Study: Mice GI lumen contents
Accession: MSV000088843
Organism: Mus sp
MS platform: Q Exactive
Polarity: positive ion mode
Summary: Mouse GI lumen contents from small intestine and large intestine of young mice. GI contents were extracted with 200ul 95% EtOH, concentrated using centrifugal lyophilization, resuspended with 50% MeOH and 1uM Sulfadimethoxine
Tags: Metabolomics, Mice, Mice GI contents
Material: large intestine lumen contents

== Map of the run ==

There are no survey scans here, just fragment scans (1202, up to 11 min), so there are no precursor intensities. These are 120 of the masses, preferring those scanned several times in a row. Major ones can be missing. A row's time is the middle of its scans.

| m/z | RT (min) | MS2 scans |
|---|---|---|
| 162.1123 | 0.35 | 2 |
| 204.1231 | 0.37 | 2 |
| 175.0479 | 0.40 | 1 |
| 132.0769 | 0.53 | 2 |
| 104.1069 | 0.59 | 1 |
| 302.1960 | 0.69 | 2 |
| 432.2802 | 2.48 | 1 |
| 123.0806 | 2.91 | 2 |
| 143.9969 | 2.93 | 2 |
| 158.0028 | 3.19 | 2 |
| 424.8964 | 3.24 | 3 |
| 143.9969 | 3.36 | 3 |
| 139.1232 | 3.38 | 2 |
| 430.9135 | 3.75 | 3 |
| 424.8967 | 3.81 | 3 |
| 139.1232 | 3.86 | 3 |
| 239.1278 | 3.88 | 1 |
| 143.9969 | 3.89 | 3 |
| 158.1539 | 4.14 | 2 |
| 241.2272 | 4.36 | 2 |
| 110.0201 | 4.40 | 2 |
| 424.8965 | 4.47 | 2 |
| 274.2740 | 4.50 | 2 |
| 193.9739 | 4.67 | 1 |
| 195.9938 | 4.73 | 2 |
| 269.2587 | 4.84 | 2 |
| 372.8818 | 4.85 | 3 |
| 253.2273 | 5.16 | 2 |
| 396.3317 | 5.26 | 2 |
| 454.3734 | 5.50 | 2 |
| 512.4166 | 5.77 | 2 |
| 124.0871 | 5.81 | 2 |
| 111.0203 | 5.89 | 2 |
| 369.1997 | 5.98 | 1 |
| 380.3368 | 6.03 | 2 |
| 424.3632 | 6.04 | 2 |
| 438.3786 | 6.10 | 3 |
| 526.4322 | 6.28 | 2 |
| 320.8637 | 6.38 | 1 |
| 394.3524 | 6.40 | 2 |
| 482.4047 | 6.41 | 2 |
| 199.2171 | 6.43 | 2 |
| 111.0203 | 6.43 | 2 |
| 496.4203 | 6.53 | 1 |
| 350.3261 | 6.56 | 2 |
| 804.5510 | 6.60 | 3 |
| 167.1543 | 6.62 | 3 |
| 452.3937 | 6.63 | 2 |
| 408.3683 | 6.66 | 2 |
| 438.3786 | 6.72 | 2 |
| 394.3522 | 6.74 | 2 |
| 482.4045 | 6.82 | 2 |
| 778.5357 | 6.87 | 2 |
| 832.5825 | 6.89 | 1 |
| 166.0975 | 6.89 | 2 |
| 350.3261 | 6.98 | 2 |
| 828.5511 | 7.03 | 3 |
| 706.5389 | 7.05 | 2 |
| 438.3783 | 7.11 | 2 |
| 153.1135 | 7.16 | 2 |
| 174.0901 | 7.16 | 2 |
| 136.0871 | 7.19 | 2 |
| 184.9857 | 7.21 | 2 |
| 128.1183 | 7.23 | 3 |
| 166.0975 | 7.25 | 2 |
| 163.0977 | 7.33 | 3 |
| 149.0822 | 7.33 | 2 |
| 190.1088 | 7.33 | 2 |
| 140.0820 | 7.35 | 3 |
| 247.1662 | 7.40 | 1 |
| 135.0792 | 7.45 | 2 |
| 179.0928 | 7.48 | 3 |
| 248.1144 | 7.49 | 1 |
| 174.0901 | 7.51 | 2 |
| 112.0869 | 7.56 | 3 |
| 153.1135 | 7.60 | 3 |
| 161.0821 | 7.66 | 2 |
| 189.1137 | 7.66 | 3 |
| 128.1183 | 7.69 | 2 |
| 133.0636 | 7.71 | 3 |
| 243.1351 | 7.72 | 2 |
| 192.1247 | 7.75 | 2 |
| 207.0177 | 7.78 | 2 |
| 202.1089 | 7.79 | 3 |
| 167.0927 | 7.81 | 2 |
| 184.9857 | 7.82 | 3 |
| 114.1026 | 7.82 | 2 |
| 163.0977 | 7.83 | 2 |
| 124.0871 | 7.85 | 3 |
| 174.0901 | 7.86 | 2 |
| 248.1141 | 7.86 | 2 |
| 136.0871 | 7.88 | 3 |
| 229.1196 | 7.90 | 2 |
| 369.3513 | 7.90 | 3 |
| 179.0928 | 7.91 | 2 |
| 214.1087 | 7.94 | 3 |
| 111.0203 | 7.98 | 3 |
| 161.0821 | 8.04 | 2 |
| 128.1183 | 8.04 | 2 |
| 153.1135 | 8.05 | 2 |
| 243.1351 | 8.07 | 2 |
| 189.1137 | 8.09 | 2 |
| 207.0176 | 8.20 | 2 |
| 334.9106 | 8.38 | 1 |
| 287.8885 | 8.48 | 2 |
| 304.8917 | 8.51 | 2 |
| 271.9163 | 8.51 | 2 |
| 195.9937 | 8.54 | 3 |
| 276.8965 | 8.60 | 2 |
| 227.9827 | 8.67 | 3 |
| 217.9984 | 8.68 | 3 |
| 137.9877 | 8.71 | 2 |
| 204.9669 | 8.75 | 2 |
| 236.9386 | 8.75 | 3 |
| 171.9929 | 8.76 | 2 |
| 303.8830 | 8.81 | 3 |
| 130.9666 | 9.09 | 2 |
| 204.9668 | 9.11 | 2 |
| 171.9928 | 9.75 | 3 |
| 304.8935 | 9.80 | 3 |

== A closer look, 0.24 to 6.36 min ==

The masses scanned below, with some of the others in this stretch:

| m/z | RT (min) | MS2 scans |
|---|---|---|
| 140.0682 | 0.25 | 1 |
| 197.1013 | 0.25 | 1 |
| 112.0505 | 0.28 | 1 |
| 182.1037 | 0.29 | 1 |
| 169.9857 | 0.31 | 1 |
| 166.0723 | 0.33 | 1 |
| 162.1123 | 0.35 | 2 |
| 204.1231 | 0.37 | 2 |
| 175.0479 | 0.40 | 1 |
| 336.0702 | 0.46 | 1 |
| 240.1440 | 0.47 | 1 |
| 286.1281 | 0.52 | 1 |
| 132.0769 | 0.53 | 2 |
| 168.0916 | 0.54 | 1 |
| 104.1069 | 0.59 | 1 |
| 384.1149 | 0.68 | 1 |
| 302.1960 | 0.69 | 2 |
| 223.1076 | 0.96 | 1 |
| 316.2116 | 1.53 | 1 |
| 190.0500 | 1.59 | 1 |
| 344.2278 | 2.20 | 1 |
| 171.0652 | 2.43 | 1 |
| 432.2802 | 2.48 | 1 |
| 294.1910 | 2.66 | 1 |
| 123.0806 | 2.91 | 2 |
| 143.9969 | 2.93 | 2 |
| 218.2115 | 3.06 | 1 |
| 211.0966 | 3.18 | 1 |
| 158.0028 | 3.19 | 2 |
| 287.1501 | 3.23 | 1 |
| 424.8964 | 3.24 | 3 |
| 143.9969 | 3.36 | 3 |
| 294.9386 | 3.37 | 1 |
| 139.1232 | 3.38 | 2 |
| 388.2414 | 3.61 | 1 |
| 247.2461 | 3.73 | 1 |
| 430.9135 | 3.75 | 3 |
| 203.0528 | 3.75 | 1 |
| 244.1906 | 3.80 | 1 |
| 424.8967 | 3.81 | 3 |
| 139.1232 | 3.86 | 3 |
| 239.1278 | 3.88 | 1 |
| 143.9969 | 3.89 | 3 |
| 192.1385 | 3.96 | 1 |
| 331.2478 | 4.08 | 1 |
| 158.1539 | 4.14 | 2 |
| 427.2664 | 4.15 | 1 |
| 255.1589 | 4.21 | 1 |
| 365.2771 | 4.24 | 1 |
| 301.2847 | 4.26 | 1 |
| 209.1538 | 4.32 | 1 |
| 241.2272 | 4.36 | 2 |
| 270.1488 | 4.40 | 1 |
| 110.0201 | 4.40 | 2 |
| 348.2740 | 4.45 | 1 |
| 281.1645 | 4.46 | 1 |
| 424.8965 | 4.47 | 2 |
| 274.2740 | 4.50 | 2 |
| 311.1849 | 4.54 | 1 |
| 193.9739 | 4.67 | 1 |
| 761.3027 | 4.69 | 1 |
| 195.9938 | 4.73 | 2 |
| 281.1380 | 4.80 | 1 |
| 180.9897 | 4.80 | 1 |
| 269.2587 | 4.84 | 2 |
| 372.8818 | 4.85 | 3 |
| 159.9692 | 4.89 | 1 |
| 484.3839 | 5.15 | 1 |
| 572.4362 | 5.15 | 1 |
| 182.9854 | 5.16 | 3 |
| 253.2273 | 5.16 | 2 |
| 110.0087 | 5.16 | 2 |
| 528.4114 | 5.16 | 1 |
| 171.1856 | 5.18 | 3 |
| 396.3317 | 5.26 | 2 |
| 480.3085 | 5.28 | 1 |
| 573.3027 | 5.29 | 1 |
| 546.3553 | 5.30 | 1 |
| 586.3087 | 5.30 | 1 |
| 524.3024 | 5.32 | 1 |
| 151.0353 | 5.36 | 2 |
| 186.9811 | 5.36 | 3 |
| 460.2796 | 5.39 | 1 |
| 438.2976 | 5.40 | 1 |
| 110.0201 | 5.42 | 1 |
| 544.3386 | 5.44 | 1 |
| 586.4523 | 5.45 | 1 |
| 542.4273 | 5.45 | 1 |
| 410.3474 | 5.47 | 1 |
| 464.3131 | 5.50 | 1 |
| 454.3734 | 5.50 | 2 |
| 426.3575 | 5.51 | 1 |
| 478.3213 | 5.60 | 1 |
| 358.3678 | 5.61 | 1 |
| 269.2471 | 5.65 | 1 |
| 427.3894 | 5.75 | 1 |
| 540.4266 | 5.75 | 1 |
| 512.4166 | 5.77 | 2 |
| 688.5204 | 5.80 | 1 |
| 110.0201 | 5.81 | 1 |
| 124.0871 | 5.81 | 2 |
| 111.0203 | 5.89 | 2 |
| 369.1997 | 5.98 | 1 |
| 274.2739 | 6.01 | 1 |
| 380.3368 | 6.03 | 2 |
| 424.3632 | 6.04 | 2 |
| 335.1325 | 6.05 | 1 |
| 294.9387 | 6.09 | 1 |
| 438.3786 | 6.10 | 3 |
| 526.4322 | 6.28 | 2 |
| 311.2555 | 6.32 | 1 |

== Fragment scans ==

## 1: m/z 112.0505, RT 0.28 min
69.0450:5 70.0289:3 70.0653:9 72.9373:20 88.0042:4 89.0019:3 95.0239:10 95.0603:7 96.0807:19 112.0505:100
Precursor loses NH3 to 95.0239, HNCO to 69.0450. Likely formula C4H5N3O ([M+H]+, ion C4H6N3O+).

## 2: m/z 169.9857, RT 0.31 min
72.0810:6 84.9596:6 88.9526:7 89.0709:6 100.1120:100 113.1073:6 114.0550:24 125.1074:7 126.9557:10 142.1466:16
No formula scored well. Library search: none.

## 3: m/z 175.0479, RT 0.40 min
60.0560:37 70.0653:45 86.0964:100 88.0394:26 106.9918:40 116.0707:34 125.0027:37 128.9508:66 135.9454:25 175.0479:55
The ion is C7H8N2NaO2+. This ion alone may not settle the call. Some main peaks are unassigned, so the spectrum may be mixed.

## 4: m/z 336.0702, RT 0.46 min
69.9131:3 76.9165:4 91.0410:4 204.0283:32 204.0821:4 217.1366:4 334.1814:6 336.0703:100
Precursor loses C5H8O4 to 204.0283. Tentative formulas, best first: C16H15FNO4S+ 0.37. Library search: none.

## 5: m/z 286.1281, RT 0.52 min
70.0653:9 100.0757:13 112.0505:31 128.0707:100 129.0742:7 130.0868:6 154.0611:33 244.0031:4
By mass alone: 154.0611 C6H8N3O2+, 128.0707 C6H10NO2+, 112.0505 C4H6N3O+, 100.0757 C5H10NO+, 70.0653 C4H8N+. No formula scored well. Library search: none.

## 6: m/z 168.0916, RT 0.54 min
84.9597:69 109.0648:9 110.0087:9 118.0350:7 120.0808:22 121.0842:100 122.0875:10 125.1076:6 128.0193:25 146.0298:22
No formula scored well. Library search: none.

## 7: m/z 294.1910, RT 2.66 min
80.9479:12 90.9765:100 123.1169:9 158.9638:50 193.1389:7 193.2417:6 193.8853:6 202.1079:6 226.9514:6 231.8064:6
Reads as inorganic or metal-containing ion. Estimated probability 0.80.

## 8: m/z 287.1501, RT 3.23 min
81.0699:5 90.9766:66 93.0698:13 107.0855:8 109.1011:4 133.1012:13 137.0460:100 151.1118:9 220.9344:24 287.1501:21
By mass alone: 151.1118 C10H15O+, 137.0460 C5H5N4O+, 133.1012 C10H13+, 107.0855 C8H11+, 93.0698 C7H9+. No formula scored well. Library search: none.

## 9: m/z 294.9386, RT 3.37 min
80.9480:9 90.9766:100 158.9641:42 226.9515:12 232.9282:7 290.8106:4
Reads as salt cluster ion. Estimated probability 0.80.

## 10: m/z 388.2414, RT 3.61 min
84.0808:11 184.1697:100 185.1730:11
By mass alone: 84.0808 C5H10N+. Tentative formulas, best first: C22H34N3OS+ 0.80. The first would be C22H33N3OS as [M+H]+. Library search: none.

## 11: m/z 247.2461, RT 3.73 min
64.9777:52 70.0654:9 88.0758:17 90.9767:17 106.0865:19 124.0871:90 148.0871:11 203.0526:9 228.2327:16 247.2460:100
The ion is C14H32NO2+. The selected precursor is its M+1 isotope peak.

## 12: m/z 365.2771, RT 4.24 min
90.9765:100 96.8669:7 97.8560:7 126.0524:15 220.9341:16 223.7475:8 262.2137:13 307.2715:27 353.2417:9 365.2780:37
Ion formula probably C19H38N2NaO3+. Some main peaks are unassigned, so the spectrum may be mixed.

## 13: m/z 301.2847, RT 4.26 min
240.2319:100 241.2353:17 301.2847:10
[M+H]+ of C17H36N2O2; probably lauramidopropyl dimethylamine oxide, CCCCCCCCCCCC(=O)NCCC[N+](C)(C)[O-] or a near isomer. Estimated probability 0.76. Class: Fatty Acyls.

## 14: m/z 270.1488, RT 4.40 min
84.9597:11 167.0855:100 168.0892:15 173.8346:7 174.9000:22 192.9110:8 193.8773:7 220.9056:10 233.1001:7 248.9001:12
Ion formula probably C17H20NO2+. Estimated probability 0.86.
Structure candidates for C17H16O2 [M+NH4]+, most likely first:
benzhydryl 2-methylprop-2-enoate, C=C(C)C(=O)OC(c1ccccc1)c1ccccc1, p=0.07
benzhydryl cyclopropanecarboxylate, O=C(OC(c1ccccc1)c1ccccc1)C1CC1, p=0.05
none of these, p=0.88

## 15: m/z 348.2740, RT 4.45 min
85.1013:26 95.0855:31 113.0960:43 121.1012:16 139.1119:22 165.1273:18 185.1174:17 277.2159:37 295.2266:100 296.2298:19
A weak lead: FA 18:1;O3, C18H34O5, [M+NH4]+. Estimated probability 0.55.

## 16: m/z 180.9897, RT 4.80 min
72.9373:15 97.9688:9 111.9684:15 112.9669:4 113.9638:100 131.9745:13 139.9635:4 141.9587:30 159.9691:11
Reads as inorganic or metal-containing ion. Estimated probability 0.80.

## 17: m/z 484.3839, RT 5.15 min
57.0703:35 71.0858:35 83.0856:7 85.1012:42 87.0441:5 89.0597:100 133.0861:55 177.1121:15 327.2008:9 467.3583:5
Tentatively CCCCCCCCCCOCCOCCOCCOCCOCCOCCOCCO or a related isomer (C24H50O8, [M+NH4]+). Estimated probability 0.66. Class: Organooxygen compounds.

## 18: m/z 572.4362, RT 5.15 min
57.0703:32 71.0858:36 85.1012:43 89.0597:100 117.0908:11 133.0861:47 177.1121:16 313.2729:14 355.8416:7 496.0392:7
Tentatively CCCCCCCCCCOCCOCCOCCOCCOCCOCCOCCOCCOCCO or a related isomer (C28H58O10, [M+NH4]+). Estimated probability 0.50. Class: Organooxygen compounds.

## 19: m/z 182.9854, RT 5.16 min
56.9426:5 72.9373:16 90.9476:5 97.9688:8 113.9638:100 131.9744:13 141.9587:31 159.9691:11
Reads as inorganic or metal-containing ion. Estimated probability 0.80.

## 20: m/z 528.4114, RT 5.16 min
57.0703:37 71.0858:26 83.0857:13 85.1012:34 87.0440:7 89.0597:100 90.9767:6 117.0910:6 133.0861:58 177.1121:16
Tentatively CCCCCCCCCCOCCOCCOCCOCCOCCOCCOCCOCCO or a related isomer (C26H54O9, [M+NH4]+). Estimated probability 0.69. Class: Organooxygen compounds.

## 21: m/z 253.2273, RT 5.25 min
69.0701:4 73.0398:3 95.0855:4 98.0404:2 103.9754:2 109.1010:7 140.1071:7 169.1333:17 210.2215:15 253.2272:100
Precursor loses HNCO to 210.2215. Ion formula probably C15H29N2O+. Estimated probability 0.81.

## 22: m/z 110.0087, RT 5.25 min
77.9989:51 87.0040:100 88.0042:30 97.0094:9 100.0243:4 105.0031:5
Probably not a sample metabolite as such: magnesium adduct ion, MgC3H4NO2+. Estimated probability 0.94.

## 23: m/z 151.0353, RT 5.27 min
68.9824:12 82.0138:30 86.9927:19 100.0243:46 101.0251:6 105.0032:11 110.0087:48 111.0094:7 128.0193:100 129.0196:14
Probably not a sample metabolite as such: magnesium adduct ion, MgC5H7N2O2+. Estimated probability 0.79.

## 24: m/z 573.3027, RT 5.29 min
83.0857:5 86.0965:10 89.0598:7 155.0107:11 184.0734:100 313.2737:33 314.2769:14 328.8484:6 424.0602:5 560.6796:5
By mass alone: 89.0598 C4H9O2+, 86.0965 C5H12N+. No formula scored well. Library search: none.

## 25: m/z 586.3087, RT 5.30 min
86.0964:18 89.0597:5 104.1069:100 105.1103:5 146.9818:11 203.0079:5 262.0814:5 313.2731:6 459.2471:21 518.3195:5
By mass alone: 104.1069 C5H14NO+, 86.0964 C5H12N+. Often a marker: 104.1069 (choline), 86.0964 (leucine or isoleucine immonium); isomers are possible. No formula scored well. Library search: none.

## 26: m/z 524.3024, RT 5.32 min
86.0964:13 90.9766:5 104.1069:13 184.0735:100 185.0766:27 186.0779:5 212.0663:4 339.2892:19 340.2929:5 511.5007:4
By mass alone: 104.1069 C5H14NO+, 86.0964 C5H12N+. No formula scored well. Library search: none.

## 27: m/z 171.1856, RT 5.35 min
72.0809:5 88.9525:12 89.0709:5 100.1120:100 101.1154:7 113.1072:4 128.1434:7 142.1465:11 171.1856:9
Likely formula C10H22N2 ([M+H]+, ion C10H23N2+). Estimated probability 0.88.
Structure candidates for C10H22N2 [M+H]+, most likely first:
N,N,N',N'-tetraethylethene-1,2-diamine, CCN(C=CN(CC)CC)CC, p=0.17
none of these, p=0.83

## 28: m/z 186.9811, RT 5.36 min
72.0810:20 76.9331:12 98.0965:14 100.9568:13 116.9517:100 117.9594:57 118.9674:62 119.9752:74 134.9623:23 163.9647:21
Reads as inorganic or metal-containing ion. Estimated probability 0.80.

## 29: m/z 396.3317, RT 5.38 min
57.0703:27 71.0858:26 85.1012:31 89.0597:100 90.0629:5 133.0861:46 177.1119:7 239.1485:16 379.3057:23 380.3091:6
Precursor loses NH3 to 379.3057. Tentatively 2-[2-[2-[2-(2-decoxyethoxy)ethoxy]ethoxy]ethoxy]ethanol, CCCCCCCCCCOCCOCCOCCOCCOCCO or a related isomer (C20H42O6, [M+NH4]+). Estimated probability 0.51. Class: Organooxygen compounds.

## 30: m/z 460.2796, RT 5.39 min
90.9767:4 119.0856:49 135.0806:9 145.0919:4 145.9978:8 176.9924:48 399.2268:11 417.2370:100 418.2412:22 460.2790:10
A weak lead: LPE O-16:1, C21H44NO6P, [M+Na]+. Estimated probability 0.51.

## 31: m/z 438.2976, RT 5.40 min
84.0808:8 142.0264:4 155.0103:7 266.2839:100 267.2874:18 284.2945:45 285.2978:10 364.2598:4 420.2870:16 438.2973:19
Comes out with scan 30, and the two masses fit one molecule, C21H44NO6P, as [M+Na]+ there and [M+H]+ here. C21H44NO6P, seen as [M+H]+: LPE O-16:1. Double-bond position and branching are not determined. Compound class: ether lysophosphatidylethanolamine.

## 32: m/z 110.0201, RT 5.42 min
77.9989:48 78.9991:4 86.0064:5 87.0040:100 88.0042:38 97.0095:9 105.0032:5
Reads as inorganic or metal-containing ion. Estimated probability 0.91.

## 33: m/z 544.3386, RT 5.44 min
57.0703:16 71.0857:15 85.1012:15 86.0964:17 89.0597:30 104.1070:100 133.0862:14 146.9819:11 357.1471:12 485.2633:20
A weak lead: LPC 18:1, C26H52NO7P, [M+Na]+. Estimated probability 0.58.

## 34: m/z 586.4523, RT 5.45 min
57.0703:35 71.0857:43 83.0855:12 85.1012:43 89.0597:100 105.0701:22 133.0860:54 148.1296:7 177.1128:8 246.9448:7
Tentatively CCCCCCCCCCCOCCOCCOCCOCCOCCOCCOCCOCCOCCO or a related isomer (C29H60O10, [M+NH4]+). Estimated probability 0.51. Class: Organooxygen compounds.

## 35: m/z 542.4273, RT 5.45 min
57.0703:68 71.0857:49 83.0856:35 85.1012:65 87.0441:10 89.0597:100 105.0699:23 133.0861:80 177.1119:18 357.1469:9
Tentatively CCCCCCCCCCCOCCOCCOCCOCCOCCOCCOCCOCCO or a related isomer (C27H56O9, [M+NH4]+). Estimated probability 0.58. Class: Organooxygen compounds.

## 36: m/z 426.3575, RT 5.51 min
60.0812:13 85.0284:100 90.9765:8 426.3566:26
The ion is C25H48NO4+. Estimated probability 0.98. Class: Fatty Acyls. This scan alone may not settle the call.

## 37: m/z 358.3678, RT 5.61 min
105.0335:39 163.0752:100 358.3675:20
The ion is C22H48NO2+.

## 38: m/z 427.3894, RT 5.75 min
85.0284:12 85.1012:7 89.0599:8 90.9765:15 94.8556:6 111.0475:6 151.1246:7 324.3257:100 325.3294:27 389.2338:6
Tentatively carboxymethyl-dimethyl-[3-(octadecanoylamino)propyl]azanium, CCCCCCCCCCCCCCCCCC(=O)NCCC[N+](C)(C)CC(=O)[O-] or a related isomer (C25H50N2O3, [M+H]+). Estimated probability 0.51.

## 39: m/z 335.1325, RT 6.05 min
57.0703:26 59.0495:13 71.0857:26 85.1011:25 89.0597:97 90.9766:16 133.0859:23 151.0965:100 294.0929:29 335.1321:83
By mass alone: 151.0965 C6H15O4+, 89.0597 C4H9O2+, 85.1011 C6H13+, 71.0857 C5H11+, 57.0703 C4H9+. Often a marker: 89.0597 (polyethylene glycol unit); isomers are possible. Tentative formulas, best first: C14H23O9+ 0.12. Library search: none.

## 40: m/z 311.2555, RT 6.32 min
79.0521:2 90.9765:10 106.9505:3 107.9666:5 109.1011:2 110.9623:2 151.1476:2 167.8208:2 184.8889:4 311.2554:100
By mass alone: 109.1011 C8H13+. No formula scored well. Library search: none.

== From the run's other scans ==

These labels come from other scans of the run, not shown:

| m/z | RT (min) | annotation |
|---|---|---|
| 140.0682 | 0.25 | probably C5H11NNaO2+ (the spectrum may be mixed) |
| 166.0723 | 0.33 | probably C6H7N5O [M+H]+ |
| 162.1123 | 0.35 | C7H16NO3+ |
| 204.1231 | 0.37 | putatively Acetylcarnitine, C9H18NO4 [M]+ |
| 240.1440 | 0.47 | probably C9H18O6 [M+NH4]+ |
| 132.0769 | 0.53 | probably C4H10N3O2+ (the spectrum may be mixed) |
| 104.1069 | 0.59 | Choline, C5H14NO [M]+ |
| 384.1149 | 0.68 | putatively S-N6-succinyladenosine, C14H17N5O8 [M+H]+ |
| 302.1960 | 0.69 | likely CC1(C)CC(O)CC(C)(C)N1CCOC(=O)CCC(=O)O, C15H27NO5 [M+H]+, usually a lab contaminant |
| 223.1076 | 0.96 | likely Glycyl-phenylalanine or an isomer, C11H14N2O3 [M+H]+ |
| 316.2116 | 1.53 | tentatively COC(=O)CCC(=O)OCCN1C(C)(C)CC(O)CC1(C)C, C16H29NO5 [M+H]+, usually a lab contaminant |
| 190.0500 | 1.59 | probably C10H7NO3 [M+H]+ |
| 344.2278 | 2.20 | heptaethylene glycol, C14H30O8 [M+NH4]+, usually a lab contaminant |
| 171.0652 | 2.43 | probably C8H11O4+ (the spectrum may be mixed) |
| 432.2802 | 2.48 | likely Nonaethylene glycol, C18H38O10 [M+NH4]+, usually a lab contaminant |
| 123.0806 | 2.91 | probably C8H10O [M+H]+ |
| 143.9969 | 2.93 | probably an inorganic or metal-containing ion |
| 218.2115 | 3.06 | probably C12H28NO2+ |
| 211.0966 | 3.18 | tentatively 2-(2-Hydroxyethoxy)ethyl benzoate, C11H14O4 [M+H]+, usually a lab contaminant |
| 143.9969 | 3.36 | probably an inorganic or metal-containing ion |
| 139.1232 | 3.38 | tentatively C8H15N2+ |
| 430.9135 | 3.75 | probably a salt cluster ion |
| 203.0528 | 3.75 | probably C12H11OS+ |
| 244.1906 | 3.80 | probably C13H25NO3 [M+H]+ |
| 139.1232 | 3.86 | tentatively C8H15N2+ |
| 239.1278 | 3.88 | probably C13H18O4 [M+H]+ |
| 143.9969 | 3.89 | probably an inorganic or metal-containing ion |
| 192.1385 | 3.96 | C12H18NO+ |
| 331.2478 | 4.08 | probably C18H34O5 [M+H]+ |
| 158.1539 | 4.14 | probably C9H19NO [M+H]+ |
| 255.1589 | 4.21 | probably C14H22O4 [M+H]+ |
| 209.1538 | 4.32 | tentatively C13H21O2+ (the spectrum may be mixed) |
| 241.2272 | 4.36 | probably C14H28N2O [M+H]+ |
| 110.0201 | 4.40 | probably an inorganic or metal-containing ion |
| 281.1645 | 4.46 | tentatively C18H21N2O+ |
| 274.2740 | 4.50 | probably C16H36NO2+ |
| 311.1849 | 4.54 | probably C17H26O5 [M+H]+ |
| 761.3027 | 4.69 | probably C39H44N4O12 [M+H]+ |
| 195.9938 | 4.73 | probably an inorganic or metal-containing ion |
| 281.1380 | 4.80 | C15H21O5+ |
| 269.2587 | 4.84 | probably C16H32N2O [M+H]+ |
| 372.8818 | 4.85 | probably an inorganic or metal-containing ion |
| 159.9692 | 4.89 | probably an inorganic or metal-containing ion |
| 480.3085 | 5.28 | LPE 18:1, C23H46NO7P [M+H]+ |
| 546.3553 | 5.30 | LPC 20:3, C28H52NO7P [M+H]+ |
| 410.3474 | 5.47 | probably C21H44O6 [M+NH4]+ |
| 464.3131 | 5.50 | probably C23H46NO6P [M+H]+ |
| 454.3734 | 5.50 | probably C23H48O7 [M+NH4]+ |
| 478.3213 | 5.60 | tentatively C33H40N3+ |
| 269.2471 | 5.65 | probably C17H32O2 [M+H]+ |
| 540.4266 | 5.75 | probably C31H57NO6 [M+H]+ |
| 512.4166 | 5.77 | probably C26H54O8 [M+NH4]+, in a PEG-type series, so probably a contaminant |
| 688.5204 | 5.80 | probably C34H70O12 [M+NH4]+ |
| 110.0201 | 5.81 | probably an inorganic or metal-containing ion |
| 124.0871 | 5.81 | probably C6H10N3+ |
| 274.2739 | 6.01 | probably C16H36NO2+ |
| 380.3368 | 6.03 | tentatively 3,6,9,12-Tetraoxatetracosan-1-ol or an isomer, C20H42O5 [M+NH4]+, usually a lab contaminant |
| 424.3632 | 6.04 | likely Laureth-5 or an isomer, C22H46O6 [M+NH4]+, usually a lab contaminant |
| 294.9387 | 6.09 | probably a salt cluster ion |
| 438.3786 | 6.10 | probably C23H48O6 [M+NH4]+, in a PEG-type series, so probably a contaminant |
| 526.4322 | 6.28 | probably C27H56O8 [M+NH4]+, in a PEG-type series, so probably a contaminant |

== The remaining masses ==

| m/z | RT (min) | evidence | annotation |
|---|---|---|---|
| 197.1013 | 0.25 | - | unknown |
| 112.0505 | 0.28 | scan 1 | probably C4H5N3O [M+H]+ |
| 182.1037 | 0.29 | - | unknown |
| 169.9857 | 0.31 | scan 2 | unknown |
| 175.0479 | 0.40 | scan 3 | probably C7H8N2NaO2+ (the spectrum may be mixed) |
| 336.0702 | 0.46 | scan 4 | unknown |
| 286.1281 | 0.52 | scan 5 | unknown |
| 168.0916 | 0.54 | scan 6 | unknown |
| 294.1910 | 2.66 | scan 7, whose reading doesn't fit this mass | unknown |
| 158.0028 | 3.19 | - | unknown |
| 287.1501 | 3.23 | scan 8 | unknown |
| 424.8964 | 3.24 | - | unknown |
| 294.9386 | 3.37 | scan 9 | probably a salt cluster ion |
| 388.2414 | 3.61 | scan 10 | unknown |
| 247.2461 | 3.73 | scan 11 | perhaps an isotope peak of C14H32NO2+ |
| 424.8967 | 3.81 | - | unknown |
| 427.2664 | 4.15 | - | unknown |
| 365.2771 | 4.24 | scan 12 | tentatively C19H38N2NaO3+ (the spectrum may be mixed) |
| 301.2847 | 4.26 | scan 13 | likely lauramidopropyl dimethylamine oxide or an isomer, C17H36N2O2 [M+H]+, usually a lab contaminant |
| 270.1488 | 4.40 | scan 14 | tentatively C17H20NO2+ |
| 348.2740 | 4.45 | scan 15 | tentatively FA 18:1;O3, C18H34O5 [M+NH4]+ |
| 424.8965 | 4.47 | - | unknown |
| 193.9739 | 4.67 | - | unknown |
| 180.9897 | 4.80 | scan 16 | probably an inorganic or metal-containing ion |
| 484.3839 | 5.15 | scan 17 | tentatively CCCCCCCCCCOCCOCCOCCOCCOCCOCCOCCO or an isomer, C24H50O8 [M+NH4]+, usually a lab contaminant |
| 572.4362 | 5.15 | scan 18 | tentatively CCCCCCCCCCOCCOCCOCCOCCOCCOCCOCCOCCOCCO or an isomer, C28H58O10 [M+NH4]+, usually a lab contaminant |
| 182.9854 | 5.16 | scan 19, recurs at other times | probably an inorganic or metal-containing ion (perhaps background, or a peak's tail) |
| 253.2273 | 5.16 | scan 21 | tentatively C15H29N2O+ |
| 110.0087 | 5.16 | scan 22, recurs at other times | probably a magnesium adduct ion (perhaps background, or a peak's tail) |
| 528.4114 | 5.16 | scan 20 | tentatively CCCCCCCCCCOCCOCCOCCOCCOCCOCCOCCOCCO or an isomer, C26H54O9 [M+NH4]+, usually a lab contaminant |
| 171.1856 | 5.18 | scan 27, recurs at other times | probably C10H22N2 [M+H]+ (perhaps background, or a peak's tail) |
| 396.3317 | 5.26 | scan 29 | tentatively 2-[2-[2-[2-(2-decoxyethoxy)ethoxy]ethoxy]ethoxy]ethanol or an isomer, C20H42O6 [M+NH4]+, usually a lab contaminant |
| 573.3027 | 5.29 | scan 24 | unknown |
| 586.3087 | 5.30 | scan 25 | unknown |
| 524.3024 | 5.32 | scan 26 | unknown |
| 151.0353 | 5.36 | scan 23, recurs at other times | probably a magnesium adduct ion (perhaps background, or a peak's tail) |
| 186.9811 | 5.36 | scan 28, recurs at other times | probably an inorganic or metal-containing ion (perhaps background, or a peak's tail) |
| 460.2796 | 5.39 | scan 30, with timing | probably [M+Na]+ of the molecule that gives 438.2976 (putatively LPE O-16:1) |
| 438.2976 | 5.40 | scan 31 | putatively LPE O-16:1, C21H44NO6P [M+H]+ |
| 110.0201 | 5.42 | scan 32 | probably an inorganic or metal-containing ion |
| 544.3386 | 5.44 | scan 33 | tentatively LPC 18:1, C26H52NO7P [M+Na]+ |
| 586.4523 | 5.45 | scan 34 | tentatively CCCCCCCCCCCOCCOCCOCCOCCOCCOCCOCCOCCOCCO or an isomer, C29H60O10 [M+NH4]+, usually a lab contaminant |
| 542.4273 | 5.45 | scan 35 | tentatively CCCCCCCCCCCOCCOCCOCCOCCOCCOCCOCCOCCO or an isomer, C27H56O9 [M+NH4]+, usually a lab contaminant |
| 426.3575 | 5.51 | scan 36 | probably C25H48NO4+ |
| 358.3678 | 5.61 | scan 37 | probably C22H48NO2+ |
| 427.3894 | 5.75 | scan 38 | tentatively carboxymethyl-dimethyl-[3-(octadecanoylamino)propyl]azanium or an isomer, C25H50N2O3 [M+H]+, usually a lab contaminant |
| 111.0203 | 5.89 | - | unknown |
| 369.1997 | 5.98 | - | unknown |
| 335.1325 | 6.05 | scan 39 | unknown |
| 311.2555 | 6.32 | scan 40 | unknown |

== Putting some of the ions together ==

- At 5.40 min, 2 masses probably come from one molecule, putatively LPE O-16:1 (C21H44NO6P): 438.2976 [M+H]+ and 460.2796 [M+Na]+.